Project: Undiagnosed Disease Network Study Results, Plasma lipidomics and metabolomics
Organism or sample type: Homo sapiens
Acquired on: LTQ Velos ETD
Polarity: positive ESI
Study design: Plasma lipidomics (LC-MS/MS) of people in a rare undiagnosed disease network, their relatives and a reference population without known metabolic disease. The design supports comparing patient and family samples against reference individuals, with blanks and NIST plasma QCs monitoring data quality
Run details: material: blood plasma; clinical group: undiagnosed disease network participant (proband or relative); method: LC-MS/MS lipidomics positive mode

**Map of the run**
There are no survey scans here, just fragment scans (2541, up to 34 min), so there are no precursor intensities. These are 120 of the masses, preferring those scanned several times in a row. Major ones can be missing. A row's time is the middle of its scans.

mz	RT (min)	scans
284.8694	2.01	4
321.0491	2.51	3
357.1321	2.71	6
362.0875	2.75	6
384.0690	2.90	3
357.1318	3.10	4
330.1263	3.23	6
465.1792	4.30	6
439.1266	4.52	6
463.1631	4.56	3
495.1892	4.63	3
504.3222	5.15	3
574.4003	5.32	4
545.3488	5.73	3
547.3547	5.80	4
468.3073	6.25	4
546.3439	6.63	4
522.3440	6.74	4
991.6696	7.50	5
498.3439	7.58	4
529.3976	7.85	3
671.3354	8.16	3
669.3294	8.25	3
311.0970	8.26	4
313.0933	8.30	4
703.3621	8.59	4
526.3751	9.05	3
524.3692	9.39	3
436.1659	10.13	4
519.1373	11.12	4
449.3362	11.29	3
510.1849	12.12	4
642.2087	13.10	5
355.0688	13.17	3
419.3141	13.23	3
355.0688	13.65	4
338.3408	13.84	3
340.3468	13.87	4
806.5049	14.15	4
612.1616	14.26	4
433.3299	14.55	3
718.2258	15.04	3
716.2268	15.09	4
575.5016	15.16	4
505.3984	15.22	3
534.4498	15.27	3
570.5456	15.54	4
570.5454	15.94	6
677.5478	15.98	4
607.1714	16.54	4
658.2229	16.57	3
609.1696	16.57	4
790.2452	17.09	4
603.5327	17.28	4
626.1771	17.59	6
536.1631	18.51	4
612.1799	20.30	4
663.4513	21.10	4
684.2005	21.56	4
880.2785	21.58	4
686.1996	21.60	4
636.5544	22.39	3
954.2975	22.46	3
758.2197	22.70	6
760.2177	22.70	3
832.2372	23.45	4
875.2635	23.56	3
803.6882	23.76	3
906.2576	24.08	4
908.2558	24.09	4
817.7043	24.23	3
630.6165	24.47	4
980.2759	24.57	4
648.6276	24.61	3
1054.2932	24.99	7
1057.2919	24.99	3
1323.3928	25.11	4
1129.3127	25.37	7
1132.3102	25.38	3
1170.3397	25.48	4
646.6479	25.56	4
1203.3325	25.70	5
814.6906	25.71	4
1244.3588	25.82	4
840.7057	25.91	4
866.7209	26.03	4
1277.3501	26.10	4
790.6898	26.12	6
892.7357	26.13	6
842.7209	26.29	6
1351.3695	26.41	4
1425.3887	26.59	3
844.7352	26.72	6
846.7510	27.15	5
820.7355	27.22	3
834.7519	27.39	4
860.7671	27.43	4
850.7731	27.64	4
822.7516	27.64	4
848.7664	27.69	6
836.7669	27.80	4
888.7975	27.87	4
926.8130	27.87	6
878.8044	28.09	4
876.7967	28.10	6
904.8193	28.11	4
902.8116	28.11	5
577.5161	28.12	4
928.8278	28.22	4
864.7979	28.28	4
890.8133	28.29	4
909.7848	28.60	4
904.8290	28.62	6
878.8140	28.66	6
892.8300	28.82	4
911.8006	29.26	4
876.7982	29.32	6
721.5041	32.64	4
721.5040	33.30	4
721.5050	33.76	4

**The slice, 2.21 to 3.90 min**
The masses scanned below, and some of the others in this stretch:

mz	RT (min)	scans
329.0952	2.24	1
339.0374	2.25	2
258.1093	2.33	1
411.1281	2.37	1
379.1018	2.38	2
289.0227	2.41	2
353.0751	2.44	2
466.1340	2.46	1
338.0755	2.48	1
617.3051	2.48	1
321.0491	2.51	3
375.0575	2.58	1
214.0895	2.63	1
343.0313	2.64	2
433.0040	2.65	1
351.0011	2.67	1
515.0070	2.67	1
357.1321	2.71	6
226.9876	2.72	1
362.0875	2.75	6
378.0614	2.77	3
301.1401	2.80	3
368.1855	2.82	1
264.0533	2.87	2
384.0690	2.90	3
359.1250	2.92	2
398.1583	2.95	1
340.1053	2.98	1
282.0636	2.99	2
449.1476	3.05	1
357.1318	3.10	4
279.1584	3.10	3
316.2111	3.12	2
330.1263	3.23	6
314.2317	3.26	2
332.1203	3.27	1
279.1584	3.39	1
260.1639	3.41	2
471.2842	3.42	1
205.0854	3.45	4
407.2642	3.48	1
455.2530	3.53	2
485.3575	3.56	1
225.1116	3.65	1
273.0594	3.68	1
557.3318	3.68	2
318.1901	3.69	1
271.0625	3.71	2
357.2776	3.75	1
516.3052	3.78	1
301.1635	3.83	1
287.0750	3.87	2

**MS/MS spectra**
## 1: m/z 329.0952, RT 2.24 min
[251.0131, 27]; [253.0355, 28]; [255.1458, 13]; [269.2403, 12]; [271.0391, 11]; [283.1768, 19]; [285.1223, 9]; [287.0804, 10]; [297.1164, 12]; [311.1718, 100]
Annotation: Composition C11H18N2NaO8+; not identified further. This ion alone may not settle the call.

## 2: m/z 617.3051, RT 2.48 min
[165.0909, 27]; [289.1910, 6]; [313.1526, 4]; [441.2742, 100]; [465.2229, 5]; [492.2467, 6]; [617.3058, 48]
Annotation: C32H45N2O10+; most likely C32H44N2O10 as [M+H]+. No structure assigned.
Peaks:
- 617.3058: C32H45N2O10+ (precursor)
- 465.2229: C23H33N2O8+
- 441.2742: C26H37N2O4+
- 289.1910: C17H25N2O2+
- 165.0909: C10H13O2+
Candidates for C32H44N2O10 [M+H]+, with the chance of each:
- 0.46 COc1ccc(CCN(CCCC(C#N)(c2ccc(OC)c(OC)c2)C(C)C)C2OC(C(=O)O)C(O)C(O)C2O)cc1OC
- 0.05 COc1ccc(CCN(C)CCCC(C#N)(c2ccc(OC3OC(C(=O)O)C(O)C(O)C3O)c(OC)c2)C(C)C)cc1OC (in silico)
- 0.49 none of these

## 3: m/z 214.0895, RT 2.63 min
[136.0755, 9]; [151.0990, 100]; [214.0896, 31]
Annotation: C10H16NO2S+; most likely C10H15NO2S as [M+H]+. No structure assigned. Likely class: Pyridines and derivatives.
Peaks:
- 214.0896: C10H16NO2S+ (precursor)
- 151.0990: C9H13NO+•
- 136.0755: C8H10NO+ (C2H6OS lost)
Candidates for C10H15NO2S [M+H]+, with the chance of each:
- 0.15 4-methoxy-3,5-dimethyl-2-(methylsulfinylmethyl)pyridine, COc1c(C)cnc(CS(C)=O)c1C
- 0.85 none of these

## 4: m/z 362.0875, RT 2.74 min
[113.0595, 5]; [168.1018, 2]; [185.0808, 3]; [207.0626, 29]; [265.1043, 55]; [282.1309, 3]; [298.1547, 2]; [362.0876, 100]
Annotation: topiramate, C12H21NO8S, [M+Na]+, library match (level 2). SMILES CC1(C)OC2COC3(COS(N)(=O)=O)OC(C)(C)OC3C2O1 Regioisomers cannot be ruled out by MS2.
Peaks:
- 362.0876: C12H21NNaO8S+ (precursor)
- 282.1309: C12H21NNaO5+ (SO3 lost)
- 265.1043: C12H18NaO5+ (H3NO3S lost)
- 207.0626: C9H12NaO4+
- 185.0808: C9H13O4+
- 113.0595: C6H9O2+

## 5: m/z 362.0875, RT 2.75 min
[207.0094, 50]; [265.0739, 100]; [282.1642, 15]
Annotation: [M+Na]+ of C12H21NO8S; probably topiramate, CC1(C)OC2COC3(COS(N)(=O)=O)OC(C)(C)OC3C2O1 or a near isomer. Likely class: Dioxolopyrans. This scan alone may not settle the call.
Peaks:
- 265.0739: C10H17O6S+ (C2H4NNaO2 lost)

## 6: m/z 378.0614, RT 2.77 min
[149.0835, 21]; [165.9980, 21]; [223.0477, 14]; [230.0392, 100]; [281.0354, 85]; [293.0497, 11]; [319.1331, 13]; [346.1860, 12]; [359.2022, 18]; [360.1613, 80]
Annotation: Appears at about the same time as scan 4, and the two masses fit one molecule, C12H21NO8S, as [M+Na]+ there and [M+K]+ here. The ion is then C12H21KNO8S+.

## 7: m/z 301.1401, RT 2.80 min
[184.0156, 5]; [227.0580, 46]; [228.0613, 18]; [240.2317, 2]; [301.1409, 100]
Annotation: Best ion formula, uncertain: C16H22NaO4+. This scan alone may not settle the call.

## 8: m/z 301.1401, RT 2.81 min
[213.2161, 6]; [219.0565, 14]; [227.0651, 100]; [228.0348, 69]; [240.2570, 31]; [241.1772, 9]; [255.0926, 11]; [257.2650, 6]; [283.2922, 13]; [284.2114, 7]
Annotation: Best ion formula, uncertain: C16H22NaO4+. This scan alone may not settle the call. Much of the strong signal is not assigned to this ion.

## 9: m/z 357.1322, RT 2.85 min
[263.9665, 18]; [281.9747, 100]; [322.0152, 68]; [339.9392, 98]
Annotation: Comes out with scan 4, and together they fit one molecule, C12H21NO8S, as [M+Na]+ there and [M+NH4]+ here. The ion is then C12H25N2O8S+.

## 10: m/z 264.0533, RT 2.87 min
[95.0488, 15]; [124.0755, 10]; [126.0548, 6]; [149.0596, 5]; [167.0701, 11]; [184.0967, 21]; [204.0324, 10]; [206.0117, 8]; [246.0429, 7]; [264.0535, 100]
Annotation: Best ion formula, uncertain: C9H14NO6S+. This scan alone may not settle the call.
Peaks:
- 264.0535: C9H14NO6S+ (precursor)
- 246.0429: C9H12NO5S+ (H2O lost)
- 206.0117: C6H8NO5S+ (C3H6O lost)
- 204.0324: C7H10NO4S+ (C2H4O2 lost)
- 184.0967: C9H14NO3+ (SO3 lost)
- 167.0701: C9H11O3+ (H3NO3S lost)
- 126.0548: C6H8NO2+
- 124.0755: C7H10NO+
- 95.0488: C6H7O+

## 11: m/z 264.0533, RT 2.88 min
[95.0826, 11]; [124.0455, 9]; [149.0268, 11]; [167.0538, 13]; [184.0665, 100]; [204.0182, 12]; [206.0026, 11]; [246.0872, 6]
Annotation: Best ion formula, uncertain: C9H14NO6S+. This scan alone may not settle the call. Much of the strong signal is not assigned to this ion.

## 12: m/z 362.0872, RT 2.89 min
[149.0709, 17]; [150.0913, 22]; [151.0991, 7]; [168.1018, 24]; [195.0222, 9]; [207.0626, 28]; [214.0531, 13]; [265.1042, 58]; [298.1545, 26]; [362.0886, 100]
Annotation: [M+Na]+ of C12H21NO8S; probably topiramate, CC1(C)OC2COC3(COS(N)(=O)=O)OC(C)(C)OC3C2O1 or a near isomer. Likely class: Dioxolopyrans. This ion alone may not settle the call.
Peaks:
- 362.0886: C12H21NNaO8S+ (precursor)
- 265.1042: C12H18NaO5+ (H3NO3S lost)
- 214.0531: C9H12NO3S+
- 207.0626: C9H12NaO4+
- 168.1018: C9H14NO2+
- 151.0991: C9H13NO+•
- 150.0913: C9H12NO+

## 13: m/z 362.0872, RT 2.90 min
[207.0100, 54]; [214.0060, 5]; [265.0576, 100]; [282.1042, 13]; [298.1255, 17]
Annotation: [M+Na]+ of C12H21NO8S; probably topiramate, CC1(C)OC2COC3(COS(N)(=O)=O)OC(C)(C)OC3C2O1 or a near isomer. This scan alone may not settle the call.
Peaks:
- 298.1255: C12H21NNaO6+ (O2S lost)

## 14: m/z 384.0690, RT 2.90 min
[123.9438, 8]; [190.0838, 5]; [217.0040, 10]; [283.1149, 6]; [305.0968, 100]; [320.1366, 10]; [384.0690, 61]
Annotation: No annotation.

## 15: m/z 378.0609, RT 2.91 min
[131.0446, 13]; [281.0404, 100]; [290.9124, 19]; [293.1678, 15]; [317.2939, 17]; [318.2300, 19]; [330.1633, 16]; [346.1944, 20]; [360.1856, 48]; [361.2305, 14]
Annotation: Appears at about the same time as scan 4, and the two masses fit one molecule, C12H21NO8S, as [M+Na]+ there and [M+K]+ here. So this ion is probably C12H21KNO8S+.

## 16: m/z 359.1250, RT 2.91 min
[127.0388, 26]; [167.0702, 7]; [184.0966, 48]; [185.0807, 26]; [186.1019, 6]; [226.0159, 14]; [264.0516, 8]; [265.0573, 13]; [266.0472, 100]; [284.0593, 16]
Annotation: By mass alone: 167.0702 C9H11O3+, 127.0388 C6H7O3+.

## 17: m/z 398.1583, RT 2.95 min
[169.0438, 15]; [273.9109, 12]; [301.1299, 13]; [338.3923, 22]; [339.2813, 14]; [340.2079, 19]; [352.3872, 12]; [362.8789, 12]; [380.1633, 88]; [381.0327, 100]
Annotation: Best ion formula, uncertain: C14H28N3O8S+. This ion alone may not settle the call. Much of the strong signal is not assigned to this ion.

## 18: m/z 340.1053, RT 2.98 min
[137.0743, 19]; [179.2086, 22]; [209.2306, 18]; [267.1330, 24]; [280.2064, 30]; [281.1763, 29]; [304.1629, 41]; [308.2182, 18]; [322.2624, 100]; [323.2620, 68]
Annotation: Best ion formula, uncertain: C12H22NO8S+. This ion alone may not settle the call. Much of the strong signal is not assigned to this ion.

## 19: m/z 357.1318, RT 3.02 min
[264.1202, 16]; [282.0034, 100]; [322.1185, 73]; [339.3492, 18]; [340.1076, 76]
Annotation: Composition C12H25N2O8S+; not identified further. This scan alone may not settle the call.

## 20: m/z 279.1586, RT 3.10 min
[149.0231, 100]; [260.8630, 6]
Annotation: C16H23O4+; most likely C16H22O4 as [M+H]+. No structure assigned. Likely class: Benzene and substituted derivatives.
Peaks:
- 149.0231: C8H5O3+

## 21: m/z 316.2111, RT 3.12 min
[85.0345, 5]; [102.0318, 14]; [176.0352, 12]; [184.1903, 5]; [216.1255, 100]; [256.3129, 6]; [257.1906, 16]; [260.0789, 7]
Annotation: Best ion formula, uncertain: C16H30NO5+. This scan alone may not settle the call. Much of the strong signal is not assigned to this ion.

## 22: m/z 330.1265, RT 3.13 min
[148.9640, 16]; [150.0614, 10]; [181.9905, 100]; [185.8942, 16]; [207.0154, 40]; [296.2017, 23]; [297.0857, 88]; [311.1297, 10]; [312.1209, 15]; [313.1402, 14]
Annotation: Composition C17H20N3O2S+; not identified further. This scan alone may not settle the call. Much of the strong signal is not assigned to this ion.

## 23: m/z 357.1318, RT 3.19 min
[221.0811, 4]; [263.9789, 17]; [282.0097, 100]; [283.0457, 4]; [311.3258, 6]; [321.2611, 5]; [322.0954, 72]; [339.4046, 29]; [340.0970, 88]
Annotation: Composition C12H25N2O8S+; not identified further. This scan alone may not settle the call. Much of the strong signal is not assigned to this ion.

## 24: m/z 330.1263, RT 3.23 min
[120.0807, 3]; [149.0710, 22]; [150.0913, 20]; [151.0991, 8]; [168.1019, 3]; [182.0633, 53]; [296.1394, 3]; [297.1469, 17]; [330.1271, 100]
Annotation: [M+H]+ of Ufiprazole (C17H19N3O2S); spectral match. COc1ccc2nc(SCc3ncc(C)c(OC)c3C)[nH]c2c1.
Peaks:
- 330.1271: C17H20N3O2S+ (precursor)
- 297.1469: C17H19N3O2+•
- 182.0633: C9H12NOS+ (*SCc1ncc(C)c(OC)c1C)
- 168.1019: C9H14NO2+
- 151.0991: C9H13NO+•
- 150.0913: C9H12NO+ (*Cc1ncc(C)c(OC)c1C)
- 149.0710: C8H9N2O+ (*c1nc2ccc(OC)cc2[nH]1)

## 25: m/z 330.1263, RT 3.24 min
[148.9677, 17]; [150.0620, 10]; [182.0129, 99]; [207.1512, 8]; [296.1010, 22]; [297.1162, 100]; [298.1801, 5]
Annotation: Composition C17H20N3O2S+; not identified further. This scan alone may not settle the call.

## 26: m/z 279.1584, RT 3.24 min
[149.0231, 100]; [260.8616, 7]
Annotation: C16H23O4+; most likely C16H22O4 as [M+H]+. No structure assigned. Likely class: Benzene and substituted derivatives.
Peaks:
- 149.0231: C8H5O3+

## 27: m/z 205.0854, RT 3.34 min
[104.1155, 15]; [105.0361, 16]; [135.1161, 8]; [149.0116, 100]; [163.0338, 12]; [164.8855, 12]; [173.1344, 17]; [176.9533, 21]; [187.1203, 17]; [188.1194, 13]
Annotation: Best ion formula, uncertain: C12H13O3+. This scan alone may not settle the call. Much of the strong signal is not assigned to this ion.

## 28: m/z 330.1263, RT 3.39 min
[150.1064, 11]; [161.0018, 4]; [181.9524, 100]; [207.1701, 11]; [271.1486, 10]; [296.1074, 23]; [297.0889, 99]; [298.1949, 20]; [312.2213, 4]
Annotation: Composition C17H20N3O2S+; not identified further. This scan alone may not settle the call. Much of the strong signal is not assigned to this ion.

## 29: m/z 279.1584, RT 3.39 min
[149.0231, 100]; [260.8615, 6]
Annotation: [M+H]+ of C16H22O4; a weak lead is Dibutyl phthalate, CCCCOC(=O)c1ccccc1C(=O)OCCCC or something close to it. Likely class: Benzene and substituted derivatives.
Peaks:
- 149.0231: C8H5O3+

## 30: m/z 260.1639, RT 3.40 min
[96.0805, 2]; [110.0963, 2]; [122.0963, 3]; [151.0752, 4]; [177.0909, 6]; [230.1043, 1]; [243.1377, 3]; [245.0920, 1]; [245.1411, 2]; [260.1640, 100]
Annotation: Composition C16H22NO2+; not identified further.
Peaks:
- 260.1640: C16H22NO2+ (precursor)
- 245.1411: C15H19NO2+•
- 243.1377: C16H19O2+ (NH3 lost)
- 177.0909: C11H13O2+ (C5H9N lost)
- 151.0752: C9H11O2+
- 122.0963: C8H12N+
- 110.0963: C7H12N+
- 96.0805: C6H10N+

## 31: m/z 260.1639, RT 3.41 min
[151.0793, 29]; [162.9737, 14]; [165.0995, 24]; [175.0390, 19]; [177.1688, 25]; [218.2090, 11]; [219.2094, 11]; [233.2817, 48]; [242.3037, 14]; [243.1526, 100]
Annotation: Composition C16H22NO2+; not identified further. This scan alone may not settle the call. Much of the strong signal is not assigned to this ion.

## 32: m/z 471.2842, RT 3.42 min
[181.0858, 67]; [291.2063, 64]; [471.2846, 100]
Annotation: Best ion formula, uncertain: C27H39N2O5+. Likely class: Benzene and substituted derivatives.
Peaks:
- 471.2846: C27H39N2O5+ (precursor)
- 291.2063: C17H27N2O2+
- 181.0858: C10H13O3+

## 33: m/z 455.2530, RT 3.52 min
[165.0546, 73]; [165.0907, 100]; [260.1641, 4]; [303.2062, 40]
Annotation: Formula candidates: C26H35N2O5+, score 0.70. If C26H35N2O5+: assigned product ions: 303.2062 C18H27N2O2+, 260.1641 C16H22NO2+, 165.0907 C10H13O2+, 165.0546 C9H9O3+.

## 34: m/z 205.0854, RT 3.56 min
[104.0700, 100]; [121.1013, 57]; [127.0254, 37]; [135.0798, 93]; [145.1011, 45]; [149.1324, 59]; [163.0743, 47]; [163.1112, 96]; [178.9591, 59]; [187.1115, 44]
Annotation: Best ion formula, uncertain: C12H13O3+. This scan alone may not settle the call.

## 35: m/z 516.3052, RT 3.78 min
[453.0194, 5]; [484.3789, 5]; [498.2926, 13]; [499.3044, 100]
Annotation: Formula candidates: C28H42N3O6+, score 0.21.

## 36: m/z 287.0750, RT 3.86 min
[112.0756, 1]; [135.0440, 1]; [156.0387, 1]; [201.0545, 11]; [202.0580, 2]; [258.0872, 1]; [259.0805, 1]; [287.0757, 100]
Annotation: Neutral losses: CO to 259.0805. Formula candidates: C12H15O8+, score 0.76. The first would be C12H14O8 as [M+H]+. If C12H15O8+: fragments: 259.0805 C11H15O7+, 135.0440 C8H7O2+.

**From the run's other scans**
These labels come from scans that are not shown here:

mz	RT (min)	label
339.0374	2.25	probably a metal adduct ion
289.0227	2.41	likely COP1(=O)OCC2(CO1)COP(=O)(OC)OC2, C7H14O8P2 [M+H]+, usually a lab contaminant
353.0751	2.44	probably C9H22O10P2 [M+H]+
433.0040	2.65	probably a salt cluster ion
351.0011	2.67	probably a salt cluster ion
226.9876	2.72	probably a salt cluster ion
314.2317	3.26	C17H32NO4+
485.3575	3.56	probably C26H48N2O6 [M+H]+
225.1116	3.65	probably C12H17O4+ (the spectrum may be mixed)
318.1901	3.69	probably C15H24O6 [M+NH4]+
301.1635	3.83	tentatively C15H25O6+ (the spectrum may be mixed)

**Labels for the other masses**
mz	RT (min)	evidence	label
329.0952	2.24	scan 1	probably C11H18N2NaO8+
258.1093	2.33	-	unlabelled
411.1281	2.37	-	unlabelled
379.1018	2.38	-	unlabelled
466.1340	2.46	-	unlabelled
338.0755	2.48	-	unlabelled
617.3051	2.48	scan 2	probably C32H44N2O10 [M+H]+
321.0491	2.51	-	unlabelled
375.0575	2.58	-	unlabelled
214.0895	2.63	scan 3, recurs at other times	probably C10H15NO2S [M+H]+ (perhaps background, or a peak's tail)
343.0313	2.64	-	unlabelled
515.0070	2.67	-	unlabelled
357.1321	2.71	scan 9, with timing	probably [M+NH4]+ of the molecule that gives 362.0875 (putatively topiramate or an isomer)
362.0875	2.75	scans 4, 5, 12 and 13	putatively topiramate or an isomer, C12H21NO8S [M+Na]+
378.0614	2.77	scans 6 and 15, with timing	probably [M+K]+ of the molecule that gives 362.0875 (putatively topiramate or an isomer)
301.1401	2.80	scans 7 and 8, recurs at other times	tentatively C16H22NaO4+ (perhaps background, or a peak's tail)
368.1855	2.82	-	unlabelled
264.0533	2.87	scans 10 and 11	tentatively C9H14NO6S+
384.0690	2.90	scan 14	unlabelled
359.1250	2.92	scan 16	unlabelled
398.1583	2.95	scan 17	tentatively C14H28N3O8S+ (the spectrum may be mixed)
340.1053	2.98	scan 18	tentatively C12H22NO8S+ (the spectrum may be mixed)
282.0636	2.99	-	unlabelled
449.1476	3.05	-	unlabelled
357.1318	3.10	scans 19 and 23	probably C12H25N2O8S+
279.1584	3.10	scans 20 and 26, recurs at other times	probably C16H22O4 [M+H]+ (perhaps background, or a peak's tail)
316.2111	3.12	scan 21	tentatively C16H30NO5+ (the spectrum may be mixed)
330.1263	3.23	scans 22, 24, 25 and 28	putatively Ufiprazole, C17H19N3O2S [M+H]+
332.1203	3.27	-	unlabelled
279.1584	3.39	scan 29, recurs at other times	tentatively Dibutyl phthalate or an isomer, C16H22O4 [M+H]+, usually a lab contaminant (perhaps background, or a peak's tail)
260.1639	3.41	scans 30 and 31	C16H22NO2+
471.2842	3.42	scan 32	tentatively C27H39N2O5+
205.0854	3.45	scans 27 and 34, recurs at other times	tentatively C12H13O3+ (the spectrum may be mixed) (perhaps background, or a peak's tail)
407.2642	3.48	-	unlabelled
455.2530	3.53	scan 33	unlabelled
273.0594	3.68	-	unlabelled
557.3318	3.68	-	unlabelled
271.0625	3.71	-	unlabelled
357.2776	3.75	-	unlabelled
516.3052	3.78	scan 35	unlabelled
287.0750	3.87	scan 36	unlabelled

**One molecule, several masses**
- At 2.75 min, 3 masses probably come from one molecule, putatively topiramate or an isomer (C12H21NO8S): 362.0875 [M+Na]+, 357.1321 [M+NH4]+ and 378.0614 [M+K]+.